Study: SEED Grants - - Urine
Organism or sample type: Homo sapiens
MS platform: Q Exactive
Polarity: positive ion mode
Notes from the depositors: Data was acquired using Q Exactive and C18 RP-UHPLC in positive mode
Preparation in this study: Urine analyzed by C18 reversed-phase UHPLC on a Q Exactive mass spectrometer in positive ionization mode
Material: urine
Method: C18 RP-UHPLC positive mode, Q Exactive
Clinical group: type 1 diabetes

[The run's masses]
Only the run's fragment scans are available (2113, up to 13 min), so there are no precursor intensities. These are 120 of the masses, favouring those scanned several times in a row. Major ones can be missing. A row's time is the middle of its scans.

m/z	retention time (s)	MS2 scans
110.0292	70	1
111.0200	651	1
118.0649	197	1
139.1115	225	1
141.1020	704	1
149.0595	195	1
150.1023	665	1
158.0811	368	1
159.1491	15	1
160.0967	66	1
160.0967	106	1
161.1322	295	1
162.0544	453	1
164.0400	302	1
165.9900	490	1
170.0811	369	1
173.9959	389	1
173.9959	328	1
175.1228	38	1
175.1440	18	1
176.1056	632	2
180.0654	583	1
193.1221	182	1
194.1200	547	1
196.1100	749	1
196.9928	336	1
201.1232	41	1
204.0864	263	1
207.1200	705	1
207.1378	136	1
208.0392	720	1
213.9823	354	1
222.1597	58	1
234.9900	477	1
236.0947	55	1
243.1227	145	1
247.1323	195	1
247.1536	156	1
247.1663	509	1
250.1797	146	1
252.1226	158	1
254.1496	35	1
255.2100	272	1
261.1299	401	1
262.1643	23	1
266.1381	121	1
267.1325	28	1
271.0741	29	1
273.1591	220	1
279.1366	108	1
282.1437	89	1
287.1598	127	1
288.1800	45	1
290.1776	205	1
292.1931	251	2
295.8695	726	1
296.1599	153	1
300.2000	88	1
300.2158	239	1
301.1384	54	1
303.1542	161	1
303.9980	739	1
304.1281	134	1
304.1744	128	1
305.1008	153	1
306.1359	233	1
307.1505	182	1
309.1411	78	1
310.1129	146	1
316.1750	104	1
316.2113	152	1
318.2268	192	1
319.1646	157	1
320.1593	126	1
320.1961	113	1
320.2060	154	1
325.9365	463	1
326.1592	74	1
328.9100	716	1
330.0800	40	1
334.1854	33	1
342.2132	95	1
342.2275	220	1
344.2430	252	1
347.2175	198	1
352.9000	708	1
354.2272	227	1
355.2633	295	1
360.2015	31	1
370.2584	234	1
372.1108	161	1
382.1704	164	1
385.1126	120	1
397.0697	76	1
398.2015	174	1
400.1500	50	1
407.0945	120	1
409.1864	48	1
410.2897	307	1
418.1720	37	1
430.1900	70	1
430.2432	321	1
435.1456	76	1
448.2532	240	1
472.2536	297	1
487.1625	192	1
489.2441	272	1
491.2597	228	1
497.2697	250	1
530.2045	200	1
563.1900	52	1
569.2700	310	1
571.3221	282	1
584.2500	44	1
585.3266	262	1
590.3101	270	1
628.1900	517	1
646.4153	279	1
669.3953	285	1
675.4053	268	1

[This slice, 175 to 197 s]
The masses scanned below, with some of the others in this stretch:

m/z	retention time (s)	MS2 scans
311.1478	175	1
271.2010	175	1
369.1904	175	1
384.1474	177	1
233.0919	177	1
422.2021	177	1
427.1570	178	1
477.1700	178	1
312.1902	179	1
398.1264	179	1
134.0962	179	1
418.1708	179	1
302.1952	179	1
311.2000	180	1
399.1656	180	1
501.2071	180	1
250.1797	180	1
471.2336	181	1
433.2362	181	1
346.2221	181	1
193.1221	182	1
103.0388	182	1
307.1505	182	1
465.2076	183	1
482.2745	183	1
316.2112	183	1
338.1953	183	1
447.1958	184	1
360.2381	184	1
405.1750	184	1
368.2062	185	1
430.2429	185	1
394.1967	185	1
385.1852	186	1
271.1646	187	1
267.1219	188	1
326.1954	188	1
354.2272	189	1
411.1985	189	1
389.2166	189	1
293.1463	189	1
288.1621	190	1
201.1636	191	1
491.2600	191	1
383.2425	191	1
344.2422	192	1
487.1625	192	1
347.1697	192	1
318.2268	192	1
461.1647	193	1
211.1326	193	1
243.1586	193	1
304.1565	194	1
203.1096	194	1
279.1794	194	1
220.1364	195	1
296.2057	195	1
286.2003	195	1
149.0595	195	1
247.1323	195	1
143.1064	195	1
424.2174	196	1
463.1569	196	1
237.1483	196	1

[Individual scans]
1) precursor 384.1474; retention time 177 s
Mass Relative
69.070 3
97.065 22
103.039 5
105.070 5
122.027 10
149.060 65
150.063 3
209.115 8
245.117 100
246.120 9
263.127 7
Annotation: Fragment formulas: 263.127 C15H19O4+, 245.117 C15H17O3+, 149.060 C9H9O2+, 122.027 C3H8NO2S+, 103.039 C4H7O3+, 97.065 C6H9O+. Ion formula probably C18H26NO6S+.

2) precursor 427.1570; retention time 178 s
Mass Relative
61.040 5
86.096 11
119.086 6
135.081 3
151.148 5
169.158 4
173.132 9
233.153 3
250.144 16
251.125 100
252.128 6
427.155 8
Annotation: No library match. No formula scored well. Losses from the precursor: C6H8O6 to 251.125. By mass alone: 173.132 C13H17+, 151.148 C11H19+, 119.086 C9H11+, 86.096 C5H12N+.

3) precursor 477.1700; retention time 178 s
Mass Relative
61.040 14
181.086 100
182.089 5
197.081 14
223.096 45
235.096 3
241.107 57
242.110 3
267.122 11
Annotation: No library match. Ranked ion formulas (unconfirmed): C19H29N2O12+ 0.29.

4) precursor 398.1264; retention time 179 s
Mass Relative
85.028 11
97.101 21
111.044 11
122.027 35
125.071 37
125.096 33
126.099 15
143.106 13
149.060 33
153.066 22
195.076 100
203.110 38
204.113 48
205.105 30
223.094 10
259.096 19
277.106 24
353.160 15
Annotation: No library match. No formula scored well. By mass alone: 153.066 C7H9N2O2+, 143.106 C8H15O2+, 125.096 C8H13O+, 125.071 C6H9N2O+, 97.101 C7H13+.

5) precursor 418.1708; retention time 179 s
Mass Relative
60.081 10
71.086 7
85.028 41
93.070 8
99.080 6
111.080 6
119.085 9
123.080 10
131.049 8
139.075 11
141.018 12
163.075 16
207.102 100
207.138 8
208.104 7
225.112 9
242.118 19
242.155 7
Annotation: Ion formula probably C18H28NO10+. Another ion of the same compound would help confirm this.

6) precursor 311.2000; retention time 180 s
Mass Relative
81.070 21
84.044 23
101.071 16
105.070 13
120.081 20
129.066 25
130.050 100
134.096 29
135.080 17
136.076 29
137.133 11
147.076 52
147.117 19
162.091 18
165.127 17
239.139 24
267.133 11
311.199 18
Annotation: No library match. No formula scored well. By mass alone: 147.117 C11H15+, 134.096 C9H12N+, 120.081 C8H10N+, 84.044 C4H6NO+, 81.070 C6H9+. Possible markers: 120.081 (phenylalanine immonium), 84.044 (glutamate or glutamine fragment).

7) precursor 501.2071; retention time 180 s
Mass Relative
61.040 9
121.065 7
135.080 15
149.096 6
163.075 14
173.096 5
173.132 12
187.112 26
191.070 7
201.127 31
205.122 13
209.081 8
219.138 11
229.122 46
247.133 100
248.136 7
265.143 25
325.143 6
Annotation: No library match. Ranked ion formulas (unconfirmed): C22H33N2O11+ 0.70. If C22H33N2O11+: fragments: 265.143 C15H21O4+, 247.133 C15H19O3+, 229.122 C15H17O2+, 201.127 C14H17O+, 187.112 C13H15O+, 135.080 C9H11O+.

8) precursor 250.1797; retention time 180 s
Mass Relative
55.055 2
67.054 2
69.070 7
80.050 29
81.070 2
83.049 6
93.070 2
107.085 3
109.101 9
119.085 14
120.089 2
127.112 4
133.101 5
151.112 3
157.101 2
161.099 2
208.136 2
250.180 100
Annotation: [M]+ of C15H24NO2; a weak lead is 10-pyridin-1-ium-1-yldecanoic acid, O=C(O)CCCCCCCCC[n+]1ccccc1 or something close to it.
Ranked candidates for C15H24NO2 [M]+:
  10-pyridin-1-ium-1-yldecanoic acid, O=C(O)CCCCCCCCC[n+]1ccccc1: 35%
  none of these: 65%

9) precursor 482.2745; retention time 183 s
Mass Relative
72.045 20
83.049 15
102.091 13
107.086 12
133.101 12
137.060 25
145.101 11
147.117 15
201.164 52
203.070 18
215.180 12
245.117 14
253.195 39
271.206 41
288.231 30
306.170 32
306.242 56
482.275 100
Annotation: C25H40NO8+; most likely C25H39NO8 as [M+H]+. No structure assigned.

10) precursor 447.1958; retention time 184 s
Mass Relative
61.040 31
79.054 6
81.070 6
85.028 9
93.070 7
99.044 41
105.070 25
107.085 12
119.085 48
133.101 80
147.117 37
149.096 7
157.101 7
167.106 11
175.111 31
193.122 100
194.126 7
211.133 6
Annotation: C19H31N2O10+; most likely C19H30N2O10 as [M+H]+. No structure assigned. A better scan would help confirm this.

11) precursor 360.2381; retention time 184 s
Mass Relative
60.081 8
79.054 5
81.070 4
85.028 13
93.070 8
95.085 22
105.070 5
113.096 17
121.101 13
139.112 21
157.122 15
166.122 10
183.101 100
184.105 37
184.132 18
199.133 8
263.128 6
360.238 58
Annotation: Fragments: 183.101 C10H15O3+, 95.085 C7H11+. Tentatively the lipid CAR 11:1;O2 (C18H33NO6, [M+H]+).

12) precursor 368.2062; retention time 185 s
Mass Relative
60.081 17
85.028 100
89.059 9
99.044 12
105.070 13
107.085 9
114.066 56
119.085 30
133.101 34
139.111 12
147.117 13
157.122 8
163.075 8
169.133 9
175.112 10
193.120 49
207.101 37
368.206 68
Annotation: C19H30NO6+; most likely C19H29NO6 as [M+H]+. No structure assigned.

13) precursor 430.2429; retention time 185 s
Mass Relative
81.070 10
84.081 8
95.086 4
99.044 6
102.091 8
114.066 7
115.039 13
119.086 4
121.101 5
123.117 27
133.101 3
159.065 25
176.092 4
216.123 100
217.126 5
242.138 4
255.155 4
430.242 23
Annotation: [M+H]+ of C21H35NO8, probably COC(=O)CCC(=O)OCCN1C(C)(C)CC(OC(=O)CCC(=O)OC)CC1(C)C.
Ranked candidates for C21H35NO8 [M+H]+:
  COC(=O)CCC(=O)OCCN1C(C)(C)CC(OC(=O)CCC(=O)OC)CC1(C)C: 76%
  none of these: 24%

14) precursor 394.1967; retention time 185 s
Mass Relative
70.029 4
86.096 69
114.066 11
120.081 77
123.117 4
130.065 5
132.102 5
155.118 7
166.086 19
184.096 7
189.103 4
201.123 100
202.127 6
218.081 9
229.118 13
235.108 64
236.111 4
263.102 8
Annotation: Fragment formulas: 235.108 C12H15N2O3+, 229.118 C10H17N2O4+, 201.123 C9H17N2O3+, 166.086 C9H12NO2+, 120.081 C8H10N+, 86.096 C5H12N+. [M+H]+ of C19H27N3O6; a weak lead is Leu-Phe-Asp, CC(C)CC(N)C(=O)NC(Cc1ccccc1)C(=O)NC(CC(=O)O)C(=O)O or something close to it.

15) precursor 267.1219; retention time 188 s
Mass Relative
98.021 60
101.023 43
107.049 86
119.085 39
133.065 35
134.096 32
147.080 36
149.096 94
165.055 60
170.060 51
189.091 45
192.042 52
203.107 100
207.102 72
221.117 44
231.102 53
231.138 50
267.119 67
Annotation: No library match. Ranked ion formulas (unconfirmed): C14H19O5+ 0.88. Losses from the precursor: 2 H2O to 231.102, CH2O2 to 221.117, C2H4O2 to 207.102, CH2O2 + H2O to 203.107. By mass alone: 149.096 C10H13O+, 119.085 C9H11+, 107.049 C7H7O+, 101.023 C4H5O3+.

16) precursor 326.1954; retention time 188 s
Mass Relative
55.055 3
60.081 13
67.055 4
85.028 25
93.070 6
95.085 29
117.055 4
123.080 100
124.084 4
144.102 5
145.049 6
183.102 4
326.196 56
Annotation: Tentatively the lipid CAR 10:3;O (C17H27NO5, [M+H]+).

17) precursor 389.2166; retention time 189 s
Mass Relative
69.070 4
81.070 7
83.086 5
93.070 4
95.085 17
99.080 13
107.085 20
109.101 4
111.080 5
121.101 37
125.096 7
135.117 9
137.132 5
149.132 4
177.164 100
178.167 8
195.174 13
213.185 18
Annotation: C19H33O8+; most likely C19H32O8 as [M+H]+. No structure assigned.

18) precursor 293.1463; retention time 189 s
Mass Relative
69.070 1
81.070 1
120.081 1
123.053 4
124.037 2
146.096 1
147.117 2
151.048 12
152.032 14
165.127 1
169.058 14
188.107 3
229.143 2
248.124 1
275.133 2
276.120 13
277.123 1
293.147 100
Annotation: Assigned ions: 169.058 C5H10N2NaO3+, 152.032 C5H7NNaO3+. Tentatively the lipid FA 8:1 amide of glutamine (C13H22N2O4, [M+Na]+).

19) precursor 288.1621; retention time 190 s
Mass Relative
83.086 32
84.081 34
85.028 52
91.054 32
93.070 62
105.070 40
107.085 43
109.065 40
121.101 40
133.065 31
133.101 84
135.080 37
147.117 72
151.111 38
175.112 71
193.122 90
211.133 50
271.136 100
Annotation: Ion formula probably C14H26NO3S+. A better scan would help confirm this.

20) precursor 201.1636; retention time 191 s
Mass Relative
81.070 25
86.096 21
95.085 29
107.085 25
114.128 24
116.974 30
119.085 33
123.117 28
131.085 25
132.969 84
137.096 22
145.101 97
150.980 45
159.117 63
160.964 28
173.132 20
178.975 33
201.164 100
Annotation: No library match. No formula scored well. Losses from the precursor: C2H4 to 173.132, C3H6 to 159.117, C4H8 to 145.101, C6H6 to 123.117. By mass alone: 159.117 C12H15+, 145.101 C11H13+, 123.117 C9H15+, 119.085 C9H11+, 95.085 C7H11+.

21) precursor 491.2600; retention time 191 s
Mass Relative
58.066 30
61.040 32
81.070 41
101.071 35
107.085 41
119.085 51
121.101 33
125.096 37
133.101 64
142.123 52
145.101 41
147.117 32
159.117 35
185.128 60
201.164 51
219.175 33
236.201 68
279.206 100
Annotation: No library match. Ranked ion formulas (unconfirmed): C22H39N2O10+ 0.38. By mass alone: 145.101 C11H13+, 142.123 C8H16NO+, 133.101 C10H13+, 119.085 C9H11+, 81.070 C6H9+.

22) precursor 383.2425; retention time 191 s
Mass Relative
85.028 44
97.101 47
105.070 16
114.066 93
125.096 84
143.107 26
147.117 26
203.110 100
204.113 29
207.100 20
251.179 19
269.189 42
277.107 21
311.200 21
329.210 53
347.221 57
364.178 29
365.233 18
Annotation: C21H35O6+; most likely C21H34O6 as [M+H]+. No structure assigned. A better scan would help confirm this.

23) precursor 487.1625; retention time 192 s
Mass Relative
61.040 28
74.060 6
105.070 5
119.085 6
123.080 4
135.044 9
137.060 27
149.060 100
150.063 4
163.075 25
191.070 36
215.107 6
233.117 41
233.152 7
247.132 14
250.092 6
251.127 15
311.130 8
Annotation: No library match. No formula scored well. By mass alone: 119.085 C9H11+, 105.070 C8H9+, 74.060 C3H8NO+.

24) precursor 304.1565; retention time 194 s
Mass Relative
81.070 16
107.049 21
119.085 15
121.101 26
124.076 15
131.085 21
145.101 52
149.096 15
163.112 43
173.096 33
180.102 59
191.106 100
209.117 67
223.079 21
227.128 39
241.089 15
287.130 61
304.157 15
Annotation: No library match. Ranked ion formulas (unconfirmed): C14H26NO4S+ 0.85. Losses from the precursor: NH3 to 287.130. By mass alone: 145.101 C11H13+, 131.085 C10H11+, 124.076 C7H10NO+, 121.101 C9H13+, 81.070 C6H9+.

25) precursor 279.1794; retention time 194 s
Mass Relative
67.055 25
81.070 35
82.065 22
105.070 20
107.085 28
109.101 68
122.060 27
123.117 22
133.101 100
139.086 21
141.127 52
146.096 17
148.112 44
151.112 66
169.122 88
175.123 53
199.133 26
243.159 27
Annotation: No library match. No formula scored well. Losses from the precursor: 2 H2O to 243.159. By mass alone: 151.112 C10H15O+, 148.112 C10H14N+, 141.127 C9H17O+, 133.101 C10H13+, 109.101 C8H13+.

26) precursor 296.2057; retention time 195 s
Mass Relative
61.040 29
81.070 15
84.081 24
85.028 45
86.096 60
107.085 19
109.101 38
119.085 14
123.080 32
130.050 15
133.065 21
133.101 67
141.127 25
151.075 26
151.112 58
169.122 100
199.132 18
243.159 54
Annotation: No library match. Ranked ion formulas (unconfirmed): C13H30NO6+ 0.46. By mass alone: 151.112 C10H15O+, 133.101 C10H13+, 109.101 C8H13+, 86.096 C5H12N+, 85.028 C4H5O2+. Possible markers: 86.096 (leucine or isoleucine immonium).

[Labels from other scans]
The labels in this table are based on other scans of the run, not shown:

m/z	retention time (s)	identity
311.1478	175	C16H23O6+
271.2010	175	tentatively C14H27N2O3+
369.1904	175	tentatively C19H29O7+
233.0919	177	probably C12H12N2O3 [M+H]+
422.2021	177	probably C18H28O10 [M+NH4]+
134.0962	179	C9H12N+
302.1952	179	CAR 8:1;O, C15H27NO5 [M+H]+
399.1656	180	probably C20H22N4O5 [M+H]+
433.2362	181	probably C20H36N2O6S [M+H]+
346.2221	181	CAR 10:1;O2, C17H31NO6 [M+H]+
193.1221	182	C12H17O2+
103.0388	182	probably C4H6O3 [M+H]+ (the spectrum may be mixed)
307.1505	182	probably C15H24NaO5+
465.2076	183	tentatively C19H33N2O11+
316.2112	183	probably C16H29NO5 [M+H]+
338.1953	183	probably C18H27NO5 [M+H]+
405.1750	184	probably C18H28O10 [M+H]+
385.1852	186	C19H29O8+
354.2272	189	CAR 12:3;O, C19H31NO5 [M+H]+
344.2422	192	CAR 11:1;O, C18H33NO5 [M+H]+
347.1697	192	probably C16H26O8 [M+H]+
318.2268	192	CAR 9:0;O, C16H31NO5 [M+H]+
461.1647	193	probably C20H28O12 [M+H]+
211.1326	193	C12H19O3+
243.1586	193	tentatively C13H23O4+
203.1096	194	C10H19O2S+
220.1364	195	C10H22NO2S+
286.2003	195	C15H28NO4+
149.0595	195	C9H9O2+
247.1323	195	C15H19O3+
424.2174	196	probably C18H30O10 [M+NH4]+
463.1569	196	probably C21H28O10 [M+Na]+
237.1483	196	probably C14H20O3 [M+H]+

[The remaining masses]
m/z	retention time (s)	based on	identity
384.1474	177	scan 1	tentatively C18H26NO6S+
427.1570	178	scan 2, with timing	probably [M+Na]+ of the molecule that gives 422.2021 (C18H28O10)
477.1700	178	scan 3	unknown
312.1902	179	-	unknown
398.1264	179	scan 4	unknown
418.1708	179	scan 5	tentatively C18H28NO10+
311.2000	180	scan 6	unknown
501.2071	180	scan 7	unknown
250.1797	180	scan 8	tentatively 10-pyridin-1-ium-1-yldecanoic acid or an isomer, C15H24NO2 [M]+
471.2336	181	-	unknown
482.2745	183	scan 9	probably C25H39NO8 [M+H]+
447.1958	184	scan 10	probably C19H30N2O10 [M+H]+
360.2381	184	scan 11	tentatively CAR 11:1;O2, C18H33NO6 [M+H]+
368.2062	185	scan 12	probably C19H29NO6 [M+H]+
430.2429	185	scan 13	likely COC(=O)CCC(=O)OCCN1C(C)(C)CC(OC(=O)CCC(=O)OC)CC1(C)C, C21H35NO8 [M+H]+, usually a lab contaminant
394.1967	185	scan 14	tentatively Leu-Phe-Asp or an isomer, C19H27N3O6 [M+H]+
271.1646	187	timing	probably [M+H]+ of the molecule that gives 293.1463 (tentatively FA 8:1 amide of glutamine)
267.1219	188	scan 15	unknown
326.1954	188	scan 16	tentatively CAR 10:3;O, C17H27NO5 [M+H]+
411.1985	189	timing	probably [M+Na]+ of the molecule that gives 389.2166 (C19H32O8)
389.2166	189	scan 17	probably C19H32O8 [M+H]+
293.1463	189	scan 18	tentatively FA 8:1 amide of glutamine, C13H22N2O4 [M+Na]+
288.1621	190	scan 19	tentatively C14H26NO3S+
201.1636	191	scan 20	unknown
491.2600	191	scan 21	unknown
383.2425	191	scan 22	probably C21H34O6 [M+H]+
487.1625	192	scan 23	unknown
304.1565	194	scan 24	unknown
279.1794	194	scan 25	unknown
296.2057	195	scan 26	unknown
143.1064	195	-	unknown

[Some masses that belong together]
- At 177 s, 2 masses probably come from one molecule, C18H28O10: 422.2021 [M+NH4]+ and 427.1570 [M+Na]+.
- At 189 s, 2 masses probably come from one molecule, C19H32O8: 389.2166 [M+H]+ and 411.1985 [M+Na]+.
- At 189 s, 2 masses probably come from one molecule, tentatively FA 8:1 amide of glutamine (C13H22N2O4): 293.1463 [M+Na]+ and 271.1646 [M+H]+.